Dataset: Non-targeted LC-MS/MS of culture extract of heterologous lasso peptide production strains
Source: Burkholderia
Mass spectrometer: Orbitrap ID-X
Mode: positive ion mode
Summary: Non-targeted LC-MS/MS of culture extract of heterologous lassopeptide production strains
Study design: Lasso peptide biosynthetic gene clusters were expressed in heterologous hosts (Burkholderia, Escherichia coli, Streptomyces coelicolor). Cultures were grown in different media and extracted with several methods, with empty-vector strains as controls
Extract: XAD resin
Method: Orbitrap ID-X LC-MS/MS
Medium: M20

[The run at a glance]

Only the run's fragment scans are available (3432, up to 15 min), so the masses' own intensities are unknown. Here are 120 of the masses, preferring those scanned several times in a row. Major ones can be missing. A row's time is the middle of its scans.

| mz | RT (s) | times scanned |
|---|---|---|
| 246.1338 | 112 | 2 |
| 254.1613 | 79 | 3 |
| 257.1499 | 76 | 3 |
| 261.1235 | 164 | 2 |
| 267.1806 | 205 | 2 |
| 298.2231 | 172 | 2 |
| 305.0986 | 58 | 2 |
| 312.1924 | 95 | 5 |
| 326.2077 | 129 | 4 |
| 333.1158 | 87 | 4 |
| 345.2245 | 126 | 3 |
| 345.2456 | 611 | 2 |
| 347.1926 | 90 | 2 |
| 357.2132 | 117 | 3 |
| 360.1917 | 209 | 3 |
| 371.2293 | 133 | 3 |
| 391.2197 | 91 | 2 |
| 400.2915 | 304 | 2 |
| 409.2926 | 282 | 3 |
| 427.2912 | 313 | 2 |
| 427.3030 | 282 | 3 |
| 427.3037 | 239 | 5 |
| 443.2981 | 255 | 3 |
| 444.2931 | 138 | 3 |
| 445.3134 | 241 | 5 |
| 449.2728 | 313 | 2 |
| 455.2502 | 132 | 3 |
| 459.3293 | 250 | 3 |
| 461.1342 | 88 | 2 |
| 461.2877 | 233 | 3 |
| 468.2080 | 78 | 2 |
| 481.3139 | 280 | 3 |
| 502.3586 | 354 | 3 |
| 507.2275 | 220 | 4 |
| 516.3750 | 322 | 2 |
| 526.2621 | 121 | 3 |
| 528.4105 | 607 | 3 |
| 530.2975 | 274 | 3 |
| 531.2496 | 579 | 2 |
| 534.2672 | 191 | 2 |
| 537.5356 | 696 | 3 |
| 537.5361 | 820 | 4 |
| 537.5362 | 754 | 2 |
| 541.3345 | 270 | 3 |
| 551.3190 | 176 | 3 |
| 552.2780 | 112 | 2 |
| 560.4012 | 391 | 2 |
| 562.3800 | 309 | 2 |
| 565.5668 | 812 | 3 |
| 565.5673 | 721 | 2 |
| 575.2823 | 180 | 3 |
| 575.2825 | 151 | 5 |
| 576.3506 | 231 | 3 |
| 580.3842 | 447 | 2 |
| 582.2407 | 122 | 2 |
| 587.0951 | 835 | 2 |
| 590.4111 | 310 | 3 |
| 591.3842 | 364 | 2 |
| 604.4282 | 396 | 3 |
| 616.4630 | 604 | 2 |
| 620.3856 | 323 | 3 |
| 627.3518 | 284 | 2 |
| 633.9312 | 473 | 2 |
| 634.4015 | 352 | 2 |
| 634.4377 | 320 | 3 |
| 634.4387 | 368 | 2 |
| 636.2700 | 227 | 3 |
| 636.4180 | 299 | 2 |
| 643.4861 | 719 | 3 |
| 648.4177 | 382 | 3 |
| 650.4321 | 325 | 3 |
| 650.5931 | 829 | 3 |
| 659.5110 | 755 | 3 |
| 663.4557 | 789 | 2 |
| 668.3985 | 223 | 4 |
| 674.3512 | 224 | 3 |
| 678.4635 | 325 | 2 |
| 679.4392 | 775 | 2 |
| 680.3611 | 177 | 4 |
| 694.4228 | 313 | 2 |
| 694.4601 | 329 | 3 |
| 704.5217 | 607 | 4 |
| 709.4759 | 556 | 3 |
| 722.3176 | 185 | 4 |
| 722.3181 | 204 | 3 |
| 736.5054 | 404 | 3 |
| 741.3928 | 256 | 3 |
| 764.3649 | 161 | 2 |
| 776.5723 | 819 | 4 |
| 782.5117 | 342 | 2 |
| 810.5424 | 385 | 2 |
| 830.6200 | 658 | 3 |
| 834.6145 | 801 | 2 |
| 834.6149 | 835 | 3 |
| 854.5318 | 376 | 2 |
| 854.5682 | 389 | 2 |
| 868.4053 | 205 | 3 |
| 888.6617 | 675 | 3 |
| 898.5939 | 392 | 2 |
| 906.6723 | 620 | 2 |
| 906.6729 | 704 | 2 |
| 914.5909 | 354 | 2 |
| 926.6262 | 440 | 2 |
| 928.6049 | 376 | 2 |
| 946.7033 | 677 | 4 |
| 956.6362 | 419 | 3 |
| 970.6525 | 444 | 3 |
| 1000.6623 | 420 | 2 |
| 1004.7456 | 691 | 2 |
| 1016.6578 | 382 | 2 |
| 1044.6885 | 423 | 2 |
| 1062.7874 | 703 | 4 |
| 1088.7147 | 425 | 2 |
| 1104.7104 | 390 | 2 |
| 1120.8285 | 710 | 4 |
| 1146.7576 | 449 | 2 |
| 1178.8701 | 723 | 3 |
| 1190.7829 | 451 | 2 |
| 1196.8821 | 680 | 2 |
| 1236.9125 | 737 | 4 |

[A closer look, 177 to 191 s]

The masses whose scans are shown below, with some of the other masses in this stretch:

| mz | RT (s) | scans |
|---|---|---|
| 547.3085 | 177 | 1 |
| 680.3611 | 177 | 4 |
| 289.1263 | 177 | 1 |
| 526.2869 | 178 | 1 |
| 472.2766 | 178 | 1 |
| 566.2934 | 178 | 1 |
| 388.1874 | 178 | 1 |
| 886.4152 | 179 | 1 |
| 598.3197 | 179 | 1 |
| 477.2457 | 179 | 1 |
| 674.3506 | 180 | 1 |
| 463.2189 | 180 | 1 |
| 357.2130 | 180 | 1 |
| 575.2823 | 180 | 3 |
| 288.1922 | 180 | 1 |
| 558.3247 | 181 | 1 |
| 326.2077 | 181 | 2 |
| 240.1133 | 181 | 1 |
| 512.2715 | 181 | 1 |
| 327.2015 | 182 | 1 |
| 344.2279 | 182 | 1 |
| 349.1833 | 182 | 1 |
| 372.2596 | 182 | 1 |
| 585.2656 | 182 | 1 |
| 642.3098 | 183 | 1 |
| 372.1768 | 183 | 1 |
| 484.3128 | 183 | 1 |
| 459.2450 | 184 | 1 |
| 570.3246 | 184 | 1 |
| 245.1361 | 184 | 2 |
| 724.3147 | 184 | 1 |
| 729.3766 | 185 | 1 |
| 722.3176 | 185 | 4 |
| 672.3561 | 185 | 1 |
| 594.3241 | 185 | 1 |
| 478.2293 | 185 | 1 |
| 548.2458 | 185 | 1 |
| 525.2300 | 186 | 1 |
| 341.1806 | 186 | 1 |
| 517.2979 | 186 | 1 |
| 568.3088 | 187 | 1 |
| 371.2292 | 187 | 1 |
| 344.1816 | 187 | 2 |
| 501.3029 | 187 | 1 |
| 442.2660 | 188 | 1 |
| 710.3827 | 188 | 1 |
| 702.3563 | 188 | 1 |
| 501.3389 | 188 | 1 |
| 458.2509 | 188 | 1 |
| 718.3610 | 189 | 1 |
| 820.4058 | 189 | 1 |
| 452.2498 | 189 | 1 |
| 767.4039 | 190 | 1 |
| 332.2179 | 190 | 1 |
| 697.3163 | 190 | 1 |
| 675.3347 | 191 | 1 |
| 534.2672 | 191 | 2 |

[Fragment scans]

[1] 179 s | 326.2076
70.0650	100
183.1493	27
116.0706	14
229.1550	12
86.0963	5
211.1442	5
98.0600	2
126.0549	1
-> Likely formula C16H27N3O4 ([M+H]+, ion C16H28N3O4+).
Possible structures for C16H27N3O4 [M+H]+ (probability):
  Pro-Ile-Pro, CCC(C)C(NC(=O)C1CCCN1)C(=O)N1CCCC1C(=O)O, p=0.16
  Ile-Pro-Pro, CCC(C)C(N)C(=O)N1CCCC1C(=O)N1CCCC1C(=O)O, p=0.08
  Pro-Leu-Pro, CC(C)CC(NC(=O)C1CCCN1)C(=O)N1CCCC1C(=O)O, p=0.07
  none of these, p=0.69
Fragment ions:
  229.1550 = C11H21N2O3+ (C5H7NO lost)
  211.1442 = C11H19N2O2+ (C5H9NO2 lost)
  183.1493 = C10H19N2O+ (C6H9NO3 lost)
  116.0706 = C5H10NO2+
  86.0963 = C5H12N+
  70.0650 = C4H8N+

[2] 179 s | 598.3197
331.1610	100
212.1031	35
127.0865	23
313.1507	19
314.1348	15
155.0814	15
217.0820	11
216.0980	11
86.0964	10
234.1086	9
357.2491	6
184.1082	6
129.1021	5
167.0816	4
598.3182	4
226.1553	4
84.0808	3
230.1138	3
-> Tentative composition C26H44N7O9+.
Fragment ions:
  598.3182 = C26H44N7O9+ (precursor)
  357.2491 = C17H33N4O4+
  331.1610 = C13H23N4O6+
  217.0820 = C8H13N2O5+
  216.0980 = C8H14N3O4+
  212.1031 = C9H14N3O3+
  184.1082 = C8H14N3O2+
  167.0816 = C8H11N2O2+
  155.0814 = C7H11N2O2+
  129.1021 = C6H13N2O+
  127.0865 = C6H11N2O+
  86.0964 = C5H12N+

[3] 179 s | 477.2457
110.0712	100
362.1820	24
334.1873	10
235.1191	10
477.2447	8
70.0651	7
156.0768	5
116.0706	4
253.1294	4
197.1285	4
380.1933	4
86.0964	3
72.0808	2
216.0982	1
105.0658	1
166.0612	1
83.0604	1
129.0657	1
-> Level 3: related to the [M+H]+ ion of Pglu-his-pro, O=C1CCC(C(=O)NC(Cc2cnc[nH]2)C(=O)N2CCCC2C(=O)O)N1, with +C6H11NO (+113.0841 Da). So [M+H]+ of C22H32N6O6. The link is tentative.
Fragment ions:
  477.2447 = C22H33N6O6+ (precursor)
  380.1933 = C17H26N5O5+ (C5H7NO lost)
  362.1820 = C17H24N5O4+ (C5H9NO2 lost)
  334.1873 = C16H24N5O3+ (C6H9NO3 lost)
  235.1191 = C11H15N4O2+
  197.1285 = C10H17N2O2+
  166.0612 = C7H8N3O2+
  156.0768 = C6H10N3O2+
  116.0706 = C5H10NO2+
  110.0712 = C5H8N3+
  83.0604 = C4H7N2+
  70.0651 = C4H8N+

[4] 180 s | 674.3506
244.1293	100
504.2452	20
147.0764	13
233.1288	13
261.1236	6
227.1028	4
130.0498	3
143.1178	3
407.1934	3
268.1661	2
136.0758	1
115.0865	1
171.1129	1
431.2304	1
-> [M+H]+ of C32H47N7O9; a weak lead is CC(N)C(=O)NC(C(=O)N1CCCC1C(=O)NC(Cc1ccc(O)cc1)C(=O)N1CCCC1C(=O)NC(CCC(N)=O)C(=O)O)C(C)C or something close to it.
Fragment ions:
  504.2452 = C24H34N5O7+ (C8H14N2O2 lost)
  261.1236 = C14H17N2O3+
  233.1288 = C13H17N2O2+
  147.0764 = C5H11N2O3+

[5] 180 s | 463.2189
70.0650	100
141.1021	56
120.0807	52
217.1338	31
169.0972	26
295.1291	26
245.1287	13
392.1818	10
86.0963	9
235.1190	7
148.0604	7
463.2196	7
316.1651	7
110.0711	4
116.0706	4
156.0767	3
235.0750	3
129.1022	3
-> Likely formula C22H30N4O7 ([M+H]+, ion C22H31N4O7+). Likely class: Polypeptides.
Possible structures for C22H30N4O7 [M+H]+ (probability):
  CC(NC(=O)C1CCCN1C(=O)C(N)Cc1ccccc1)C(=O)NC(CCC(=O)O)C(=O)O (in silico), p=0.22
  none of these, p=0.78
Fragment ions:
  463.2196 = C22H31N4O7+ (precursor)
  392.1818 = C19H26N3O6+ (C3H5NO lost)
  316.1651 = C17H22N3O3+ (C5H9NO4 lost)
  295.1291 = C14H19N2O5+ (C8H12N2O2 lost)
  245.1287 = C14H17N2O2+
  235.1190 = C11H15N4O2+
  217.1338 = C13H17N2O+
  169.0972 = C8H13N2O2+
  148.0604 = C5H10NO4+
  141.1021 = C7H13N2O+
  120.0807 = C8H10N+
  110.0711 = C5H8N3+
  86.0963 = C5H12N+
  70.0650 = C4H8N+

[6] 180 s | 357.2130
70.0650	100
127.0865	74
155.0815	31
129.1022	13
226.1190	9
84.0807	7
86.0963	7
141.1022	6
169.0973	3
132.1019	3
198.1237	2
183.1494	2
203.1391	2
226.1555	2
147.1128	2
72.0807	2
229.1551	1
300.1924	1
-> Likely formula C16H28N4O5 ([M+H]+, ion C16H29N4O5+). Likely class: Polypeptides.
Possible structures for C16H28N4O5 [M+H]+ (probability):
  CC(C)CC(NC(=O)C(C)NC(=O)CNC(=O)C1CCCN1)C(=O)O (in silico), p=0.12
  CCC(C)C(NC(=O)C(C)NC(=O)CNC(=O)C1CCCN1)C(=O)O (in silico), p=0.06
  none of these, p=0.82
Fragment ions:
  226.1190 = C10H16N3O3+ (C6H13NO2 lost)
  155.0815 = C7H11N2O2+
  141.1022 = C7H13N2O+
  129.1022 = C6H13N2O+
  127.0865 = C6H11N2O+
  86.0963 = C5H12N+
  84.0807 = C5H10N+
  70.0650 = C4H8N+

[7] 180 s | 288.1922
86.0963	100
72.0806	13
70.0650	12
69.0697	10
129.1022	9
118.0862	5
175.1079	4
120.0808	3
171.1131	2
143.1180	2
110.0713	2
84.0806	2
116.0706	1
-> [M+H]+ of C13H25N3O4; a weak lead is Ile-Gly-Val, CCC(C)C(N)C(=O)NCC(=O)NC(C(=O)O)C(C)C or something close to it. Likely class: Polypeptides.
Fragment ions:
  175.1079 = C7H15N2O3+ (C6H11NO lost)
  129.1022 = C6H13N2O+ (C7H13NO3 lost)
  118.0862 = C5H12NO2+ (C8H14N2O2 lost)
  86.0963 = C5H12N+
  72.0806 = C4H10N+
  70.0650 = C4H8N+
  69.0697 = C5H9+

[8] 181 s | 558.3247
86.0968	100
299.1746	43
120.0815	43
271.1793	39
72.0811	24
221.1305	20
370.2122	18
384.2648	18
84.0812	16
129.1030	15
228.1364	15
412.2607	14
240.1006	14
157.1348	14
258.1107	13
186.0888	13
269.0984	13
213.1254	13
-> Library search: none. No formula scored well. Low-mass fragments fit 86.0968 C5H12N+, 84.0812 C5H10N+, 72.0811 C4H10N+.

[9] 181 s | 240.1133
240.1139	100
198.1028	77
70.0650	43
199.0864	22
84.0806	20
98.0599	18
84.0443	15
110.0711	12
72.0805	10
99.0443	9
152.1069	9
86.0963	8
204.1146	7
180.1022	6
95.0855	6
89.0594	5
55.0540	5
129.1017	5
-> Likely formula C14H13N3O ([M+H]+, ion C14H14N3O+).
Fragment ions:
  240.1139 = C14H14N3O+ (precursor)
  199.0864 = C12H11N2O+ (C2H3N lost)
  198.1028 = C12H12N3+ (C2H2O lost)
  110.0711 = C5H8N3+ (C9H6O lost)
  98.0599 = C5H8NO+ (C9H6N2 lost)
  84.0443 = C4H6NO+ (C10H8N2 lost)
  70.0650 = C4H8N+ (C10H6N2O lost)
  55.0540 = C4H7+ (C10H7N3O lost)

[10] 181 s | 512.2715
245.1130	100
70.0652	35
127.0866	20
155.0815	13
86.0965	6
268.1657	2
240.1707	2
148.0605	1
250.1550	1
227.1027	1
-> Composition C23H38N5O8+; not identified further. Likely class: Polypeptides.
Fragment ions:
  245.1130 = C10H17N2O5+
  155.0815 = C7H11N2O2+
  127.0866 = C6H11N2O+
  86.0965 = C5H12N+
  70.0652 = C4H8N+

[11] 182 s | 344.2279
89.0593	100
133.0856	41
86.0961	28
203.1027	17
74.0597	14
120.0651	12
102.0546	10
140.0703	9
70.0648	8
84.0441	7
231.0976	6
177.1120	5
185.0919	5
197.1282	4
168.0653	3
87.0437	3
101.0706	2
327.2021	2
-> Composition C14H34NO8+; not identified further. Likely class: Organooxygen compounds.
Fragment ions:
  177.1120 = C8H17O4+
  89.0593 = C4H9O2+

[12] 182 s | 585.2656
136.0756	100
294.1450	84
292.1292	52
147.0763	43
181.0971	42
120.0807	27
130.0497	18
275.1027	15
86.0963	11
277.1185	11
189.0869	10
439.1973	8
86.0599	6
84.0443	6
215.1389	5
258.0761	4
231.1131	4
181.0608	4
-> Tentative composition C28H37N6O8+.
Possible structures for C28H36N6O8 [M+H]+ (probability):
  NC(=O)CCC(NC(=O)C(Cc1ccccc1)NC(=O)C(CCC(N)=O)NC(=O)C(N)Cc1ccc(O)cc1)C(=O)O (in silico), p=0.10
  CC(NC(=O)CNC(=O)C(N)Cc1ccc(O)cc1)C(=O)NC(Cc1ccccc1)C(=O)NC(CCC(N)=O)C(=O)O, p=0.03
  none of these, p=0.87
Fragment ions:
  439.1973 = C23H27N4O5+ (C5H10N2O3 lost)
  294.1450 = C14H20N3O4+
  292.1292 = C14H18N3O4+
  215.1389 = C10H19N2O3+
  189.0869 = C7H13N2O4+
  181.0971 = C9H13N2O2+
  147.0763 = C5H11N2O3+
  136.0756 = C8H10NO+
  130.0497 = C5H8NO3+
  120.0807 = C8H10N+
  86.0963 = C5H12N+
  86.0599 = C4H8NO+
  84.0443 = C4H6NO+

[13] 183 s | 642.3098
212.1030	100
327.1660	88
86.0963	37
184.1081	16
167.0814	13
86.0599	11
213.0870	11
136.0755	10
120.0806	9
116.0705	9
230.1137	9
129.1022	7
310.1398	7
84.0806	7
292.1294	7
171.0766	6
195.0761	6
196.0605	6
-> Likely formula C27H43N7O11 ([M+H]+, ion C27H44N7O11+). Likely class: Polypeptides.
Fragment ions:
  213.0870 = C9H13N2O4+
  212.1030 = C9H14N3O3+
  196.0605 = C9H10NO4+
  195.0761 = C9H11N2O3+
  184.1081 = C8H14N3O2+
  171.0766 = C7H11N2O3+
  167.0814 = C8H11N2O2+
  136.0755 = C8H10NO+
  129.1022 = C6H13N2O+
  120.0806 = C8H10N+
  116.0705 = C5H10NO2+
  86.0963 = C5H12N+
  86.0599 = C4H8NO+
  84.0806 = C5H10N+

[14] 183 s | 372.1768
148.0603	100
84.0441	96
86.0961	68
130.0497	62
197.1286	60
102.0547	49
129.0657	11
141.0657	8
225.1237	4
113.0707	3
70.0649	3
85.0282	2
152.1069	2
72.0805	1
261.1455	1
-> Likely formula C16H25N3O7 ([M+H]+, ion C16H26N3O7+). Likely class: Polypeptides.
Possible structures (probability):
  CC(C)CC(NC(=O)C1CCC(=O)N1)C(=O)NC(CCC(=O)O)C(=O)O as [M+H]+ (in silico), p=0.15
  Glu-Leu-Glu, CC(C)CC(NC(=O)C(N)CCC(=O)O)C(=O)NC(CCC(=O)O)C(=O)O as [M+H-H2O]+, p=0.10
  none of these, p=0.75
Fragment ions:
  197.1286 = C10H17N2O2+ (C6H9NO5 lost)
  148.0603 = C5H10NO4+
  141.0657 = C6H9N2O2+
  130.0497 = C5H8NO3+
  129.0657 = C5H9N2O2+
  102.0547 = C4H8NO2+
  86.0961 = C5H12N+
  84.0441 = C4H6NO+

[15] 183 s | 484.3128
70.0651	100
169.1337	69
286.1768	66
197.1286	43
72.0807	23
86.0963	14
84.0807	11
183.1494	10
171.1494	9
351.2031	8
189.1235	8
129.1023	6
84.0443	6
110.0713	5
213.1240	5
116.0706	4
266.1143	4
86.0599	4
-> Likely formula C23H41N5O6 ([M+H]+, ion C23H42N5O6+). Likely class: Polypeptides.
Fragment ions:
  351.2031 = C17H27N4O4+ (C6H15NO2 lost)
  286.1768 = C13H24N3O4+ (C10H18N2O2 lost)
  266.1143 = C12H16N3O4+
  213.1240 = C10H17N2O3+
  197.1286 = C10H17N2O2+
  189.1235 = C8H17N2O3+
  183.1494 = C10H19N2O+
  171.1494 = C9H19N2O+
  169.1337 = C9H17N2O+
  129.1023 = C6H13N2O+
  116.0706 = C5H10NO2+
  110.0713 = C5H8N3+
  86.0963 = C5H12N+
  86.0599 = C4H8NO+
  84.0807 = C5H10N+
  84.0443 = C4H6NO+
  72.0807 = C4H10N+
  70.0651 = C4H8N+

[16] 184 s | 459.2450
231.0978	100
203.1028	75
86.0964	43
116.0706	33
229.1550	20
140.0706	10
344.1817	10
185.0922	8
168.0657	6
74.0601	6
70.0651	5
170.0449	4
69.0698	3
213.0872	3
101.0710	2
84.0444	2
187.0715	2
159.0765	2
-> Likely formula C20H34N4O8 ([M+H]+, ion C20H35N4O8+).
Possible structures for C20H34N4O8 [M+H]+ (probability):
  CCC(C)C(NC(=O)C(CCC(=O)O)NC(=O)C(N)C(C)O)C(=O)N1CCCC1C(=O)O (in silico), p=0.06
  CC(C)CC(NC(=O)C(CCC(=O)O)NC(=O)C(N)C(C)O)C(=O)N1CCCC1C(=O)O (in silico), p=0.06
  none of these, p=0.88
Fragment ions:
  344.1817 = C15H26N3O6+ (C5H9NO2 lost)
  231.0978 = C9H15N2O5+
  229.1550 = C11H21N2O3+
  203.1028 = C8H15N2O4+
  185.0922 = C8H13N2O3+
  168.0657 = C8H10NO3+
  140.0706 = C7H10NO2+
  116.0706 = C5H10NO2+
  86.0964 = C5H12N+
  74.0601 = C3H8NO+
  70.0651 = C4H8N+

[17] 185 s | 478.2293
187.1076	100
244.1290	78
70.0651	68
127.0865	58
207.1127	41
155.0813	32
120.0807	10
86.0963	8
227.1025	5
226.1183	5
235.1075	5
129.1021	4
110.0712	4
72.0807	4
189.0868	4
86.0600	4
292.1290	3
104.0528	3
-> Likely formula C22H31N5O7 ([M+H]+, ion C22H32N5O7+). Likely class: Polypeptides.
Possible structures for C22H31N5O7 [M+H]+ (probability):
  CC(NC(=O)C1CCCN1C(=O)CNC(=O)C(Cc1ccccc1)NC(=O)C(N)CO)C(=O)O (in silico), p=0.18
  none of these, p=0.82
Fragment ions:
  244.1290 = C10H18N3O4+
  235.1075 = C12H15N2O3+
  227.1025 = C10H15N2O4+
  226.1183 = C10H16N3O3+
  207.1127 = C11H15N2O2+
  187.1076 = C8H15N2O3+
  155.0813 = C7H11N2O2+
  129.1021 = C6H13N2O+
  127.0865 = C6H11N2O+
  120.0807 = C8H10N+
  86.0963 = C5H12N+
  70.0651 = C4H8N+

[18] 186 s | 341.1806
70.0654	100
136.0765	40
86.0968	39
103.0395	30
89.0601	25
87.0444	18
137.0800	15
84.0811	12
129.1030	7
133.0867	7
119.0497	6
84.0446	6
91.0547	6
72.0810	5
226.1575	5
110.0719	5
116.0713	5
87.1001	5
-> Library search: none. No formula scored well. Low-mass fragments fit 103.0395 C4H7O3+, 91.0547 C7H7+, 89.0601 C4H9O2+, 87.0444 C4H7O2+, 86.0968 C5H12N+, 84.0811 C5H10N+, 84.0446 C4H6NO+, 72.0810 C4H10N+, 70.0654 C4H8N+.

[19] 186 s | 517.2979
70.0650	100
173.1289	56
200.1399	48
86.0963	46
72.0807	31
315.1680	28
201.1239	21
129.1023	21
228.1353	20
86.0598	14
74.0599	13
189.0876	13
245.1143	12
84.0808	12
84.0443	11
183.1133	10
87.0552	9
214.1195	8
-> Tentative composition C22H41N6O8+. This ion alone may not settle the call.
Fragment ions:
  315.1680 = C15H25NO6+•
  201.1239 = C9H17N2O3+
  200.1399 = C9H18N3O2+
  183.1133 = C9H15N2O2+
  173.1289 = C8H17N2O2+
  129.1023 = C6H13N2O+
  87.0552 = C3H7N2O+
  86.0963 = C5H12N+
  86.0598 = C4H8NO+
  84.0808 = C5H10N+
  84.0443 = C4H6NO+
  74.0599 = C3H8NO+
  72.0807 = C4H10N+
  70.0650 = C4H8N+

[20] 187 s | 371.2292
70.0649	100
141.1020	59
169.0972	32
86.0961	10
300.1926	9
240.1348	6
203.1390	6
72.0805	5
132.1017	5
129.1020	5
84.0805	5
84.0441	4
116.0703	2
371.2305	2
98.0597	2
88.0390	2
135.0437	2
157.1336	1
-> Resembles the [M+H]+ spectrum of alanylprolyllysine (CC(N)C(=O)N1CCCC1C(=O)NC(CCCCN)C(=O)O, m/z 315.2027); the precursor differs by +C3H4O. Ion C17H31N4O5+, neutral C17H30N4O5. The scaffold is a hypothesis.
Fragment ions:
  371.2305 = C17H31N4O5+ (precursor)
  300.1926 = C14H26N3O4+ (C3H5NO lost)
  203.1390 = C9H19N2O3+ (C8H12N2O2 lost)
  169.0972 = C8H13N2O2+
  157.1336 = C8H17N2O+
  141.1020 = C7H13N2O+
  129.1020 = C6H13N2O+
  116.0703 = C5H10NO2+
  98.0597 = C5H8NO+
  84.0805 = C5H10N+
  70.0649 = C4H8N+

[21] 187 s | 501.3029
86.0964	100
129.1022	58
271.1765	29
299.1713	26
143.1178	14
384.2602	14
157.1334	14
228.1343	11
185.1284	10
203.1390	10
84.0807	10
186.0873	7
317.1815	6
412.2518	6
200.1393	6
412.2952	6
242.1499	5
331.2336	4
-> Likely formula C22H40N6O7 ([M+H]+, ion C22H41N6O7+).
Fragment ions:
  384.2602 = C18H34N5O4+ (C4H7NO3 lost)
  331.2336 = C15H31N4O4+ (C7H10N2O3 lost)
  317.1815 = C13H25N4O5+ (C9H16N2O2 lost)
  299.1713 = C13H23N4O4+
  271.1765 = C12H23N4O3+
  242.1499 = C11H20N3O3+
  228.1343 = C10H18N3O3+
  203.1390 = C9H19N2O3+
  200.1393 = C9H18N3O2+
  186.0873 = C7H12N3O3+
  185.1284 = C9H17N2O2+
  157.1334 = C8H17N2O+
  143.1178 = C7H15N2O+
  129.1022 = C6H13N2O+
  86.0964 = C5H12N+
  84.0807 = C5H10N+

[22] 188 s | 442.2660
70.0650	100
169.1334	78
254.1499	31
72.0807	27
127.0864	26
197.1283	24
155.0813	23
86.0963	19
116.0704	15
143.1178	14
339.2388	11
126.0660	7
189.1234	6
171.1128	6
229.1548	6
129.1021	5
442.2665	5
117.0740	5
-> Likely formula C20H35N5O6 ([M+H]+, ion C20H36N5O6+). Likely class: Polypeptides.
Possible structures for C20H35N5O6 [M+H]+ (probability):
  CC(C)CC(NC(=O)CNC(=O)C(NC(=O)C1CCCN1)C(C)C)C(=O)NCC(=O)O (in silico), p=0.09
  CCC(C)C(NC(=O)CNC(=O)C(NC(=O)C1CCCN1)C(C)C)C(=O)NCC(=O)O (in silico), p=0.03
  none of these, p=0.88
Fragment ions:
  442.2665 = C20H36N5O6+ (precursor)
  339.2388 = C17H31N4O3+ (C3H5NO3 lost)
  254.1499 = C12H20N3O3+ (C8H16N2O3 lost)
  229.1548 = C11H21N2O3+
  197.1283 = C10H17N2O2+
  189.1234 = C8H17N2O3+
  171.1128 = C8H15N2O2+
  169.1334 = C9H17N2O+
  155.0813 = C7H11N2O2+
  143.1178 = C7H15N2O+
  129.1021 = C6H13N2O+
  127.0864 = C6H11N2O+
  126.0660 = C5H8N3O+
  116.0704 = C5H10NO2+
  86.0963 = C5H12N+
  72.0807 = C4H10N+
  70.0650 = C4H8N+

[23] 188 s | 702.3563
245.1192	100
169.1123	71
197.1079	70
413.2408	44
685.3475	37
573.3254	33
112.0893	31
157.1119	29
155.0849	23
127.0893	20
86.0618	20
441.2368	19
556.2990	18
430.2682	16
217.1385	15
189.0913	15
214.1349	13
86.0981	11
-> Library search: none. No formula scored well. Losses from the precursor: C6H10O4 to 556.2990. Low-mass fragments fit 155.0849 C12H11+.

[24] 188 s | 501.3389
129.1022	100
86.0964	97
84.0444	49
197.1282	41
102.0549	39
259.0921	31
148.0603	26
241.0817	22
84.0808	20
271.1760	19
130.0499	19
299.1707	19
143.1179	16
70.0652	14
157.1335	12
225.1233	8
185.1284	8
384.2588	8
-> Likely formula C23H44N6O6 ([M+H]+, ion C23H45N6O6+). A better scan would help confirm this.
Fragment ions:
  384.2588 = C18H34N5O4+ (C5H11NO2 lost)
  299.1707 = C13H23N4O4+
  271.1760 = C12H23N4O3+
  259.0921 = C10H15N2O6+
  241.0817 = C10H13N2O5+
  225.1233 = C11H17N2O3+
  197.1282 = C10H17N2O2+
  185.1284 = C9H17N2O2+
  157.1335 = C8H17N2O+
  148.0603 = C5H10NO4+
  143.1179 = C7H15N2O+
  130.0499 = C5H8NO3+
  129.1022 = C6H13N2O+
  102.0549 = C4H8NO2+
  86.0964 = C5H12N+
  84.0808 = C5H10N+
  84.0444 = C4H6NO+
  70.0652 = C4H8N+

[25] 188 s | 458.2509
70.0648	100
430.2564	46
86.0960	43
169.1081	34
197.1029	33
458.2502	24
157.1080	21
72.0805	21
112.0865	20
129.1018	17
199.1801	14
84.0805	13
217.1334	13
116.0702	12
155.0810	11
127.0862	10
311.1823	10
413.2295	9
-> Likely formula C22H31N7O4 ([M+H]+, ion C22H32N7O4+).
Possible structures for C22H31N7O4 [M+H]+ (probability):
  N=C(N)NCCCC1NC(=O)CNC(=O)C2CCCN2C(=O)C(Cc2ccccc2)NC1=O (in silico), p=0.10
  N=C(N)NCCCC1NC(=O)C(Cc2ccccc2)NC(=O)C2CCCN2C(=O)CNC1=O (in silico), p=0.03
  none of these, p=0.87
Fragment ions:
  458.2502 = C22H32N7O4+ (precursor)
  430.2564 = C21H32N7O3+ (CO lost)
  413.2295 = C21H29N6O3+ (CH3NO lost)
  311.1823 = C13H23N6O3+ (C9H9NO lost)
  217.1334 = C13H17N2O+
  199.1801 = C11H23N2O+
  197.1029 = C8H13N4O2+
  169.1081 = C7H13N4O+
  157.1080 = C6H13N4O+
  155.0810 = C7H11N2O2+
  129.1018 = C6H13N2O+
  127.0862 = C6H11N2O+
  116.0702 = C5H10NO2+
  112.0865 = C5H10N3+
  86.0960 = C5H12N+
  84.0805 = C5H10N+
  72.0805 = C4H10N+
  70.0648 = C4H8N+

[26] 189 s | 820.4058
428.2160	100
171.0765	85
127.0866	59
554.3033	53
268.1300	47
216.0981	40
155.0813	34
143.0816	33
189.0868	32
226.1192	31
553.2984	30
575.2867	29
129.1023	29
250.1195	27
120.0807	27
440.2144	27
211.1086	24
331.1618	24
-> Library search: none. No formula scored well. Low-mass fragments fit 171.0765 C7H11N2O3+, 155.0813 C7H11N2O2+, 143.0816 C6H11N2O2+, 129.1023 C6H13N2O+, 127.0866 C6H11N2O+, 120.0807 C8H10N+.

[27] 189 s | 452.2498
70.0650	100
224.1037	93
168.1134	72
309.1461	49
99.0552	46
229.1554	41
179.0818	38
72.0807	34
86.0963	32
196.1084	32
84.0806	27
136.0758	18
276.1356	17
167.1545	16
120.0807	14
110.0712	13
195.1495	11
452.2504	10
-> Likely formula C21H33N5O6 ([M+H]+, ion C21H34N5O6+).
Fragment ions:
  452.2504 = C21H34N5O6+ (precursor)
  309.1461 = C18H19N3O2+•
  276.1356 = C16H20O4+•
  229.1554 = C11H21N2O3+
  224.1037 = C10H14N3O3+
  196.1084 = C9H14N3O2+
  195.1495 = C11H19N2O+
  179.0818 = C9H11N2O2+
  168.1134 = C8H14N3O+
  167.1545 = C10H19N2+
  136.0758 = C8H10NO+
  120.0807 = C8H10N+
  110.0712 = C5H8N3+
  99.0552 = C4H7N2O+
  86.0963 = C5H12N+
  84.0806 = C5H10N+
  72.0807 = C4H10N+
  70.0650 = C4H8N+

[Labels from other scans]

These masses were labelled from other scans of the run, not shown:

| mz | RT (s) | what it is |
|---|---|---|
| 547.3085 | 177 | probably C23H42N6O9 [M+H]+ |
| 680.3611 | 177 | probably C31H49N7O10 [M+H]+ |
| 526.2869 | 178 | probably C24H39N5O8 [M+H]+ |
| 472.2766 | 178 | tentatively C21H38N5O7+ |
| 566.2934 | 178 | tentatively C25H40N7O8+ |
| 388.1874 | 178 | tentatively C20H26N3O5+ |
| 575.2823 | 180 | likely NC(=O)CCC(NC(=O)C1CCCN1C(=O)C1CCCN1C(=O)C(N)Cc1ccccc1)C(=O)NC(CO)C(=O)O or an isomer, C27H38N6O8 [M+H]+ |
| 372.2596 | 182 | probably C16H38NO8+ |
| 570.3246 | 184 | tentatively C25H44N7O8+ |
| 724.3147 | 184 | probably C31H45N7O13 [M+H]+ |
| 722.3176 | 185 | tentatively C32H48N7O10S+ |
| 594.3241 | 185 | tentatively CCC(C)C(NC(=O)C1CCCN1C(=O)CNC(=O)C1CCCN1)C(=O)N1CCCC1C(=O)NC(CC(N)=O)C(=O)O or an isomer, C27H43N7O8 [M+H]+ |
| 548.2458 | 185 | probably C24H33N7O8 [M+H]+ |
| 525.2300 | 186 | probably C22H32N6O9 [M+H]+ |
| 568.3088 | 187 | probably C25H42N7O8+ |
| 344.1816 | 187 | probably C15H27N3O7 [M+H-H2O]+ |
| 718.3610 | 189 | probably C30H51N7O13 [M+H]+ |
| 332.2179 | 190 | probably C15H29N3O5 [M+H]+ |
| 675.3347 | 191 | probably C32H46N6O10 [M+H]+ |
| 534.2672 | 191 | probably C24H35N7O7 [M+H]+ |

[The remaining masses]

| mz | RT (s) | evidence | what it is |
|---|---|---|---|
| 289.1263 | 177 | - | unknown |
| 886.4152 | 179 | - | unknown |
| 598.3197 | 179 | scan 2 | tentatively C26H44N7O9+ |
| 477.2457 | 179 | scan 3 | probably C22H32N6O6 [M+H]+ |
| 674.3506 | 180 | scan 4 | tentatively CC(N)C(=O)NC(C(=O)N1CCCC1C(=O)NC(Cc1ccc(O)cc1)C(=O)N1CCCC1C(=O)NC(CCC(N)=O)C(=O)O)C(C)C or an isomer, C32H47N7O9 [M+H]+ |
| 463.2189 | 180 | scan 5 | probably C22H30N4O7 [M+H]+ |
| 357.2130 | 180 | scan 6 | probably C16H28N4O5 [M+H]+ |
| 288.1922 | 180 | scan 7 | tentatively Ile-Gly-Val or an isomer, C13H25N3O4 [M+H]+ |
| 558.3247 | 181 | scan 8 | unknown |
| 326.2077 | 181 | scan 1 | probably C16H27N3O4 [M+H]+ |
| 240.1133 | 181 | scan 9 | probably C14H13N3O [M+H]+ |
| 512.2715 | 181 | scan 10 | C23H38N5O8+ |
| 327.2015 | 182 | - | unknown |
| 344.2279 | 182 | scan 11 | C14H34NO8+ |
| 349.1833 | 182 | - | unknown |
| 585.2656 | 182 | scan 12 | tentatively C28H37N6O8+ |
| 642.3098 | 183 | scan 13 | probably C27H43N7O11 [M+H]+ |
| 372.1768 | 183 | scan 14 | probably C16H25N3O7 [M+H]+ |
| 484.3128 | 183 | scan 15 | probably C23H41N5O6 [M+H]+ |
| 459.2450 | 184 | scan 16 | probably C20H34N4O8 [M+H]+ |
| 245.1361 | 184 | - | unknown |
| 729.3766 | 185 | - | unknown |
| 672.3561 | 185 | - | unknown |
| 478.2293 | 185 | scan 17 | probably C22H31N5O7 [M+H]+ |
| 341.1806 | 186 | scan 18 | unknown |
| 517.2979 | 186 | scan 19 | tentatively C22H41N6O8+ |
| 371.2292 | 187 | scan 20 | probably C17H30N4O5 [M+H]+ |
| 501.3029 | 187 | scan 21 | probably C22H40N6O7 [M+H]+ |
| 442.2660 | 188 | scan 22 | probably C20H35N5O6 [M+H]+ |
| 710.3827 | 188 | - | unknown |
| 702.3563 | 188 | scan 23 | unknown |
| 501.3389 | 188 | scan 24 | probably C23H44N6O6 [M+H]+ |
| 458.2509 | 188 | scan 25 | probably C22H31N7O4 [M+H]+ |
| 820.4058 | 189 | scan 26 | unknown |
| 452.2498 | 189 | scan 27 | probably C21H33N5O6 [M+H]+ |
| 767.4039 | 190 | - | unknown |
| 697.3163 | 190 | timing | probably [M+Na]+ of the molecule that gives 675.3347 (C32H46N6O10) |

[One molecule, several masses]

- At 191 s, 2 masses probably come from one molecule, C32H46N6O10: 675.3347 [M+H]+ and 697.3163 [M+Na]+.